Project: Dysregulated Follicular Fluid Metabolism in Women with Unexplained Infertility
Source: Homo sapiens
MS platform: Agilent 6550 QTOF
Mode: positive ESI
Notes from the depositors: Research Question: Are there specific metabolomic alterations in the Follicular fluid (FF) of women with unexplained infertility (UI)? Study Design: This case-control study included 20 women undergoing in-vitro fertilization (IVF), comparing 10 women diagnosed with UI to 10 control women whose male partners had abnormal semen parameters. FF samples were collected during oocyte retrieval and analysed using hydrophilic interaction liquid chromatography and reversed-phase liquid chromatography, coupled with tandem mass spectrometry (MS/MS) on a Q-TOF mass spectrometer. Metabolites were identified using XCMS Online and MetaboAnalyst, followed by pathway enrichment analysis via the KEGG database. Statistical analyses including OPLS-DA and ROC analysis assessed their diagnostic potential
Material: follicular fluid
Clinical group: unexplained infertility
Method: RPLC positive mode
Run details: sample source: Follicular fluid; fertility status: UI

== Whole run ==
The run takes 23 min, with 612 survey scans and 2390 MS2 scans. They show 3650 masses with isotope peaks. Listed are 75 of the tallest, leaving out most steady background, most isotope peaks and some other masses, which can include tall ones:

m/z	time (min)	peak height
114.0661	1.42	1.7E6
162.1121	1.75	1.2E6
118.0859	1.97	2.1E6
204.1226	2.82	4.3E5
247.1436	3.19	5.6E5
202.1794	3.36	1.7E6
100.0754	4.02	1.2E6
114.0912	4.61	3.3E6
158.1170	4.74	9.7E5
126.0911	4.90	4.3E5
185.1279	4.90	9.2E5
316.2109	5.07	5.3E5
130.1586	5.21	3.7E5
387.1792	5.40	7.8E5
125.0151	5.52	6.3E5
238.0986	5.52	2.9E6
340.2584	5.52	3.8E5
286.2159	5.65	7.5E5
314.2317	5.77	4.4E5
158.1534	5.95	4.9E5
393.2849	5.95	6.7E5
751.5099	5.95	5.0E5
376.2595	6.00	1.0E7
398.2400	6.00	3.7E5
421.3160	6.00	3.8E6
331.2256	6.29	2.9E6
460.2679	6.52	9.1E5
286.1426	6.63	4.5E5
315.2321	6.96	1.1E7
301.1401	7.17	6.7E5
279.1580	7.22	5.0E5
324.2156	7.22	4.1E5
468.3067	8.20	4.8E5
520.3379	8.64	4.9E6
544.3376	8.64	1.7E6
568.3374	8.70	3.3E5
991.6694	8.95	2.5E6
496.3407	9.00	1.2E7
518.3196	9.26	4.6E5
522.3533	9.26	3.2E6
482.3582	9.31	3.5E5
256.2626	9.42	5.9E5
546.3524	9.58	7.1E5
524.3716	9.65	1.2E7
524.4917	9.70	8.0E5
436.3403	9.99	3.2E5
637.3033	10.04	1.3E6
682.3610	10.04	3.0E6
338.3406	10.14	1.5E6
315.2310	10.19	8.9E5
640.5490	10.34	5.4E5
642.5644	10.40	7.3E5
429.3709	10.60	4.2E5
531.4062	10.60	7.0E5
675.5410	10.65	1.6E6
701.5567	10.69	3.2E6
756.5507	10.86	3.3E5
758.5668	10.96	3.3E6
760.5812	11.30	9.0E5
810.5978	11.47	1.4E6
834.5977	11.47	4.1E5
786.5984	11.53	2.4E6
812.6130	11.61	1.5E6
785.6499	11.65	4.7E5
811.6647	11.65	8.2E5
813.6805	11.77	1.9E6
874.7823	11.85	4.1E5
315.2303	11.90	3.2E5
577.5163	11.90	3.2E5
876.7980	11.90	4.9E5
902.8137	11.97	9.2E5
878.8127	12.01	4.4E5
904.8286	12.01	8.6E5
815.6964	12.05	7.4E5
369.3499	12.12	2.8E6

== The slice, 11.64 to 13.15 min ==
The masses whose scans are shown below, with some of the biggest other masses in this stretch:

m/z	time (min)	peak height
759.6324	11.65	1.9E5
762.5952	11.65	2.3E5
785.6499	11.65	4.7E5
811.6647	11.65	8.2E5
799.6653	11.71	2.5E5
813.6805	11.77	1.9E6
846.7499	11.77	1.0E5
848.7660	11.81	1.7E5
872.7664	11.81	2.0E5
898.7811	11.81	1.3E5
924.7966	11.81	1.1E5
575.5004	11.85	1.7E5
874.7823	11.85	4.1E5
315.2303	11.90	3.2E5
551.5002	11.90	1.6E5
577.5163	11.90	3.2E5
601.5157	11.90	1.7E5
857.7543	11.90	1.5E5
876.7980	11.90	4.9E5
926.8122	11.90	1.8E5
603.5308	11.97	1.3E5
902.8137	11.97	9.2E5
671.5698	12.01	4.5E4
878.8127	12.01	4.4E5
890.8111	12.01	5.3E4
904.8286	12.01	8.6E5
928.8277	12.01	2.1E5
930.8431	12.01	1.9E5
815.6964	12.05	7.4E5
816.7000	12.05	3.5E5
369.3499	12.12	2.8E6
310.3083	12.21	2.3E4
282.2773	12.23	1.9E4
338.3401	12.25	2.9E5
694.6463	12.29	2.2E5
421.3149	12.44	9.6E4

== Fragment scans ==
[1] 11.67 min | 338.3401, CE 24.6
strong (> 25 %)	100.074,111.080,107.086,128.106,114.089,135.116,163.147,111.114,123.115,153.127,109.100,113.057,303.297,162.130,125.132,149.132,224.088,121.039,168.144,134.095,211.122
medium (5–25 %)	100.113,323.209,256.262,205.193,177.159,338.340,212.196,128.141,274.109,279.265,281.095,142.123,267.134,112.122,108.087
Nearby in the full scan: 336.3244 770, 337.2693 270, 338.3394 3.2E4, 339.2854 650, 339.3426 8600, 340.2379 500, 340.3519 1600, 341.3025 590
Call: Ion formula C22H44NO+; adduct and structure open. (p = 0.97).
Assigned peaks:
  338.340 precursor
  256.262 C16H34NO+ loss of C6H10
  163.147 C12H19+
  153.127 C10H17O+
  149.132 C11H17+
  135.116 C10H15+
  128.106 C7H14NO+
  125.132 C9H17+
  111.080 C7H11O+
  109.100 C8H13+
  107.086 C8H11+
  100.074 C5H10NO+

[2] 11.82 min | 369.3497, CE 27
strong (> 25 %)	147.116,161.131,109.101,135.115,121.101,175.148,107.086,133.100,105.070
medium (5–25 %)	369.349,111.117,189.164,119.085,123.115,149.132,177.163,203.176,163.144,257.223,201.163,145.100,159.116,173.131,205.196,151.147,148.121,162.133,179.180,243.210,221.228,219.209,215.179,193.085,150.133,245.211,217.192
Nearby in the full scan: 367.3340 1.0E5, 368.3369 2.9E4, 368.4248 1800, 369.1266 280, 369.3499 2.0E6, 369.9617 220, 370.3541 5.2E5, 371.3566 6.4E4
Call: Ion formula C27H45+; adduct and structure open. (p = 1.00). Likely class: Steroids and steroid derivatives.
Assigned peaks:
  369.349 precursor
  243.210 C18H27+
  219.209 C16H27+
  201.163 C15H21+
  189.164 C14H21+
  177.163 C13H21+
  175.148 C13H19+
  173.131 C13H17+
  161.131 C12H17+
  159.116 C12H15+
  151.147 C11H19+
  149.132 C11H17+
  147.116 C11H15+
  145.100 C11H13+
  135.115 C10H15+
  133.100 C10H13+
  123.115 C9H15+
  121.101 C9H13+
  119.085 C9H11+
  111.117 C8H15+
  109.101 C8H13+
  107.086 C8H11+
  105.070 C8H9+

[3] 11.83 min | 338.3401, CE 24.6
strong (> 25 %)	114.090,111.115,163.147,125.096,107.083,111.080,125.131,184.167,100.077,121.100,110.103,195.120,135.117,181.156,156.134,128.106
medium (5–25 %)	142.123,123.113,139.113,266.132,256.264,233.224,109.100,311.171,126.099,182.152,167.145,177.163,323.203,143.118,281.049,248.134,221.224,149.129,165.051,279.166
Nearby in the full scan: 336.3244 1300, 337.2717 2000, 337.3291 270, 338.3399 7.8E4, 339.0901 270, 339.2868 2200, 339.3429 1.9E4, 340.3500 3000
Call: By mass alone: 121.100 C9H13+, 111.080 C7H11O+, 109.100 C8H13+. Formula: undetermined. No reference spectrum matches.

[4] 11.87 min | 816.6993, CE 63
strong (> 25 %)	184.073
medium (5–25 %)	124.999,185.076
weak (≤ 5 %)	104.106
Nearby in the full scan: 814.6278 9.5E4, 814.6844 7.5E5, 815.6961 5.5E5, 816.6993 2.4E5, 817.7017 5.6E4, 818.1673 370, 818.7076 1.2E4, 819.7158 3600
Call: Probably SM 42:1;O2, C47H95N2O6P, as [M+H]+. What was isolated is the M+1 isotope of that ion. (p = 0.85)

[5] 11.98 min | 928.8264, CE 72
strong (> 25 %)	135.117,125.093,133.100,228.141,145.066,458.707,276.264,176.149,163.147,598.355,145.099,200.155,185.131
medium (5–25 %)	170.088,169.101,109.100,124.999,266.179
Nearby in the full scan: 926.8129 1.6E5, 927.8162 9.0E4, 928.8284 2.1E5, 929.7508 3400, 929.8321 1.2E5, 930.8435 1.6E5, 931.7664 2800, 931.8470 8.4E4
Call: Tentative composition C59H110NO6+.

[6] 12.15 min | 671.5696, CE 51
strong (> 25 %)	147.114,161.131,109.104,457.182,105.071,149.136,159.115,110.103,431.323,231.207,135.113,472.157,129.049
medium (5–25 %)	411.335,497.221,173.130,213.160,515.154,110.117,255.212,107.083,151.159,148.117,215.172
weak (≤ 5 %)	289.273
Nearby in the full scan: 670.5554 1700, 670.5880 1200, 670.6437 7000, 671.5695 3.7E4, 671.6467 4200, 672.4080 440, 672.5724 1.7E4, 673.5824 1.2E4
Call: Ion formula C45H76NaO2+; adduct and structure open. Another ion of the same compound would help confirm this. Much of the strong signal is not assigned to this ion.

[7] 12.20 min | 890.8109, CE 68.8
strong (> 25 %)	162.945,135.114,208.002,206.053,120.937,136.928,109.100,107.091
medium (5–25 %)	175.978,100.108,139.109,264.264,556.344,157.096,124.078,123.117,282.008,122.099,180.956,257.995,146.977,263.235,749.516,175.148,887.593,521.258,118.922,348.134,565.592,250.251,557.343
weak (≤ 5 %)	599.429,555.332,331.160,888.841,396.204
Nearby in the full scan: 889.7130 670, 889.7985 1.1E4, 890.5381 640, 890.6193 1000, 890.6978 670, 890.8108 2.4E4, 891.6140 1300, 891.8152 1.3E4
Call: Tentative composition C56H108NO6+. Much of the strong signal is not assigned to this ion.

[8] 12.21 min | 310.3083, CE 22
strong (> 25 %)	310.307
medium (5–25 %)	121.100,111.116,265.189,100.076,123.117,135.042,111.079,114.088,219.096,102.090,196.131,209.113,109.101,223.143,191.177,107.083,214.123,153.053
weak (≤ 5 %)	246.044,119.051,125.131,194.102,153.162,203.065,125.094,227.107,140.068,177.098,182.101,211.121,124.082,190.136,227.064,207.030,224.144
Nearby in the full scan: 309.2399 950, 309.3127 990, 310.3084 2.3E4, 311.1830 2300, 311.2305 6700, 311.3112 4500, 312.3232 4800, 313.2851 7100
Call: Tentative composition C20H40NO+. Possibly formed in the source.

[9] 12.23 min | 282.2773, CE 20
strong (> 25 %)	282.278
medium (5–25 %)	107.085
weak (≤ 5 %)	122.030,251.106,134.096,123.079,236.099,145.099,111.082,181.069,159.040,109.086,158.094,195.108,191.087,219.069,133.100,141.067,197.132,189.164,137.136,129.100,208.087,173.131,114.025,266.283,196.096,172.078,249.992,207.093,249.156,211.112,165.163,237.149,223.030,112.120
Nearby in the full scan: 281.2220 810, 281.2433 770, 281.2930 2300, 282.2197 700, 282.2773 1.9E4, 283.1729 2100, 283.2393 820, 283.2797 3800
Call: Ion formula C18H36NO+; adduct and structure open. Possibly formed in the source.

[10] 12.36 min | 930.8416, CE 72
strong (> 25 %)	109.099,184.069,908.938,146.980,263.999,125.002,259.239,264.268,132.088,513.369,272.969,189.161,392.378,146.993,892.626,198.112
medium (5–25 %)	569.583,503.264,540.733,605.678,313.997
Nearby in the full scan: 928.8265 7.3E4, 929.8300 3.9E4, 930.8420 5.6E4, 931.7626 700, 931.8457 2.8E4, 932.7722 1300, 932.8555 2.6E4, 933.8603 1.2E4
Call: Tentative composition C59H112NO6+. Much of the strong signal is not assigned to this ion.

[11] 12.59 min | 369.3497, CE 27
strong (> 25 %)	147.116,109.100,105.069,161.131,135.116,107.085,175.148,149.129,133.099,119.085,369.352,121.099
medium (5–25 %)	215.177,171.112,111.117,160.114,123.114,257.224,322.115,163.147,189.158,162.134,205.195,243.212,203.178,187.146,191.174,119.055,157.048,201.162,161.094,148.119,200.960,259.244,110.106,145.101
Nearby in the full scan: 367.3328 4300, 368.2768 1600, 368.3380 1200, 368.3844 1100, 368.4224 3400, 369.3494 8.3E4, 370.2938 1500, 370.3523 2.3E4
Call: Ion formula C27H45+; adduct and structure open. (p = 0.97). Likely class: Steroids and steroid derivatives. A better scan would help confirm this.
Assigned peaks:
  369.352 precursor
  257.224 C19H29+
  205.195 C15H25+
  203.178 C15H23+
  201.162 C15H21+
  187.146 C14H19+
  175.148 C13H19+
  163.147 C12H19+
  161.131 C12H17+
  147.116 C11H15+
  145.101 C11H13+
  135.116 C10H15+
  119.085 C9H11+
  109.100 C8H13+
  107.085 C8H11+
  105.069 C8H9+

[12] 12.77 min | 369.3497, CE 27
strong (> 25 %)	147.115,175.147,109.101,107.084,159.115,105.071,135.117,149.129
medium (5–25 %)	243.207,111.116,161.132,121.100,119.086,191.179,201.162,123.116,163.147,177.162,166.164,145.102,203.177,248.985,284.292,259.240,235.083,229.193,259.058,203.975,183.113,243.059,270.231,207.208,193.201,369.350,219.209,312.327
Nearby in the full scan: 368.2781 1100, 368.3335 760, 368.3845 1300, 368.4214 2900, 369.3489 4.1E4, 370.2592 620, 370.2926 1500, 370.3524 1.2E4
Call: Tentative composition C27H45+. (p = 0.74).
Assigned peaks:
  369.350 precursor
  259.240 C19H31+
  229.193 C17H25+
  219.209 C16H27+
  201.162 C15H21+
  191.179 C14H23+
  177.162 C13H21+
  175.147 C13H19+
  163.147 C12H19+
  161.132 C12H17+
  147.115 C11H15+
  135.117 C10H15+
  123.116 C9H15+
  121.100 C9H13+
  119.086 C9H11+
  111.116 C8H15+
  109.101 C8H13+
  107.084 C8H11+

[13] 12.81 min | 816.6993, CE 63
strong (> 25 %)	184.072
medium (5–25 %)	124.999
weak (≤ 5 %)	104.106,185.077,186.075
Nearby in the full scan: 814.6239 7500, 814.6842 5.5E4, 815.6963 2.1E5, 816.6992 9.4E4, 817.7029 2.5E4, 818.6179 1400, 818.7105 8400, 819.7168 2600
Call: Probably SM 42:1;O2, C47H95N2O6P, as [M+H]+. What was isolated is the M+1 isotope of that ion. (p = 0.89)

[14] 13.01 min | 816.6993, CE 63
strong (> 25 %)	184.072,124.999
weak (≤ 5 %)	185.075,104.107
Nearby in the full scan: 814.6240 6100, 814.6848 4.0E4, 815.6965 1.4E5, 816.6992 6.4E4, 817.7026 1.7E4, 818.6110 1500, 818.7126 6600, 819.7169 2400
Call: Probably SM 42:1;O2, C47H95N2O6P, as [M+H]+. What was isolated is the M+1 isotope of that ion. (p = 0.89)

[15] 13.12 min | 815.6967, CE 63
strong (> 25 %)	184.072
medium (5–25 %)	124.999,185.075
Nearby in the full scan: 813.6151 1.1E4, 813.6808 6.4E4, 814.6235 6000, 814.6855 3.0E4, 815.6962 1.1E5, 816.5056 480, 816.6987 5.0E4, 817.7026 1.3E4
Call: Level 3: SM 42:1;O2 | C47H95N2O6P | [M+H]+. Only the total of carbons and double bonds is known.
Assigned peaks:
  184.072 C5H15NO4P+
  124.999 C2H6O4P+

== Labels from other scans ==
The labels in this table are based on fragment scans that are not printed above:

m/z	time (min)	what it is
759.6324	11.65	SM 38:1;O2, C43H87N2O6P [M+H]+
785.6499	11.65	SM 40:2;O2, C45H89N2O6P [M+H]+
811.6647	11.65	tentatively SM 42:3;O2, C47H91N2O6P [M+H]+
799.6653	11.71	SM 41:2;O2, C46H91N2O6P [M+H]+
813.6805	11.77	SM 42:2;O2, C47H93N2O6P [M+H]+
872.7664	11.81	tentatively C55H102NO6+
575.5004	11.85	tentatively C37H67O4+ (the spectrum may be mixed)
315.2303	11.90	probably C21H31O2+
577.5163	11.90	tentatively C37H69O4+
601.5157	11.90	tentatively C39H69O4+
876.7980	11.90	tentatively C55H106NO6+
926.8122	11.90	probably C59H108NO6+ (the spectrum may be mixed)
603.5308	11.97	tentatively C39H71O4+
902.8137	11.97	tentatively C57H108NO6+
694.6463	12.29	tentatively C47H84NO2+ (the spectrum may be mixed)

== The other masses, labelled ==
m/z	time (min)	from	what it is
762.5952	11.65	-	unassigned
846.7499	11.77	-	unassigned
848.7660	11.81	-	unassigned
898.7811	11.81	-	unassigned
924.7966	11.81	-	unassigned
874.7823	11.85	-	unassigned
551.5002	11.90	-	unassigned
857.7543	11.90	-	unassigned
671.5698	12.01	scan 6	probably C45H76NaO2+ (the spectrum may be mixed)
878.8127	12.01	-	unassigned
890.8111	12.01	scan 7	tentatively C56H108NO6+ (the spectrum may be mixed)
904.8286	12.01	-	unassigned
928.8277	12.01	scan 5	tentatively C59H110NO6+
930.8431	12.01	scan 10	tentatively C59H112NO6+ (the spectrum may be mixed)
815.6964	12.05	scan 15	SM 42:1;O2, C47H95N2O6P [M+H]+
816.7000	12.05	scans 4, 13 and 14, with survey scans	probably an isotope peak of 815.6964
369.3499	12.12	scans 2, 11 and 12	C27H45+
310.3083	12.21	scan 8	tentatively C20H40NO+
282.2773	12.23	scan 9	probably C18H36NO+
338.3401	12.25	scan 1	C22H44NO+
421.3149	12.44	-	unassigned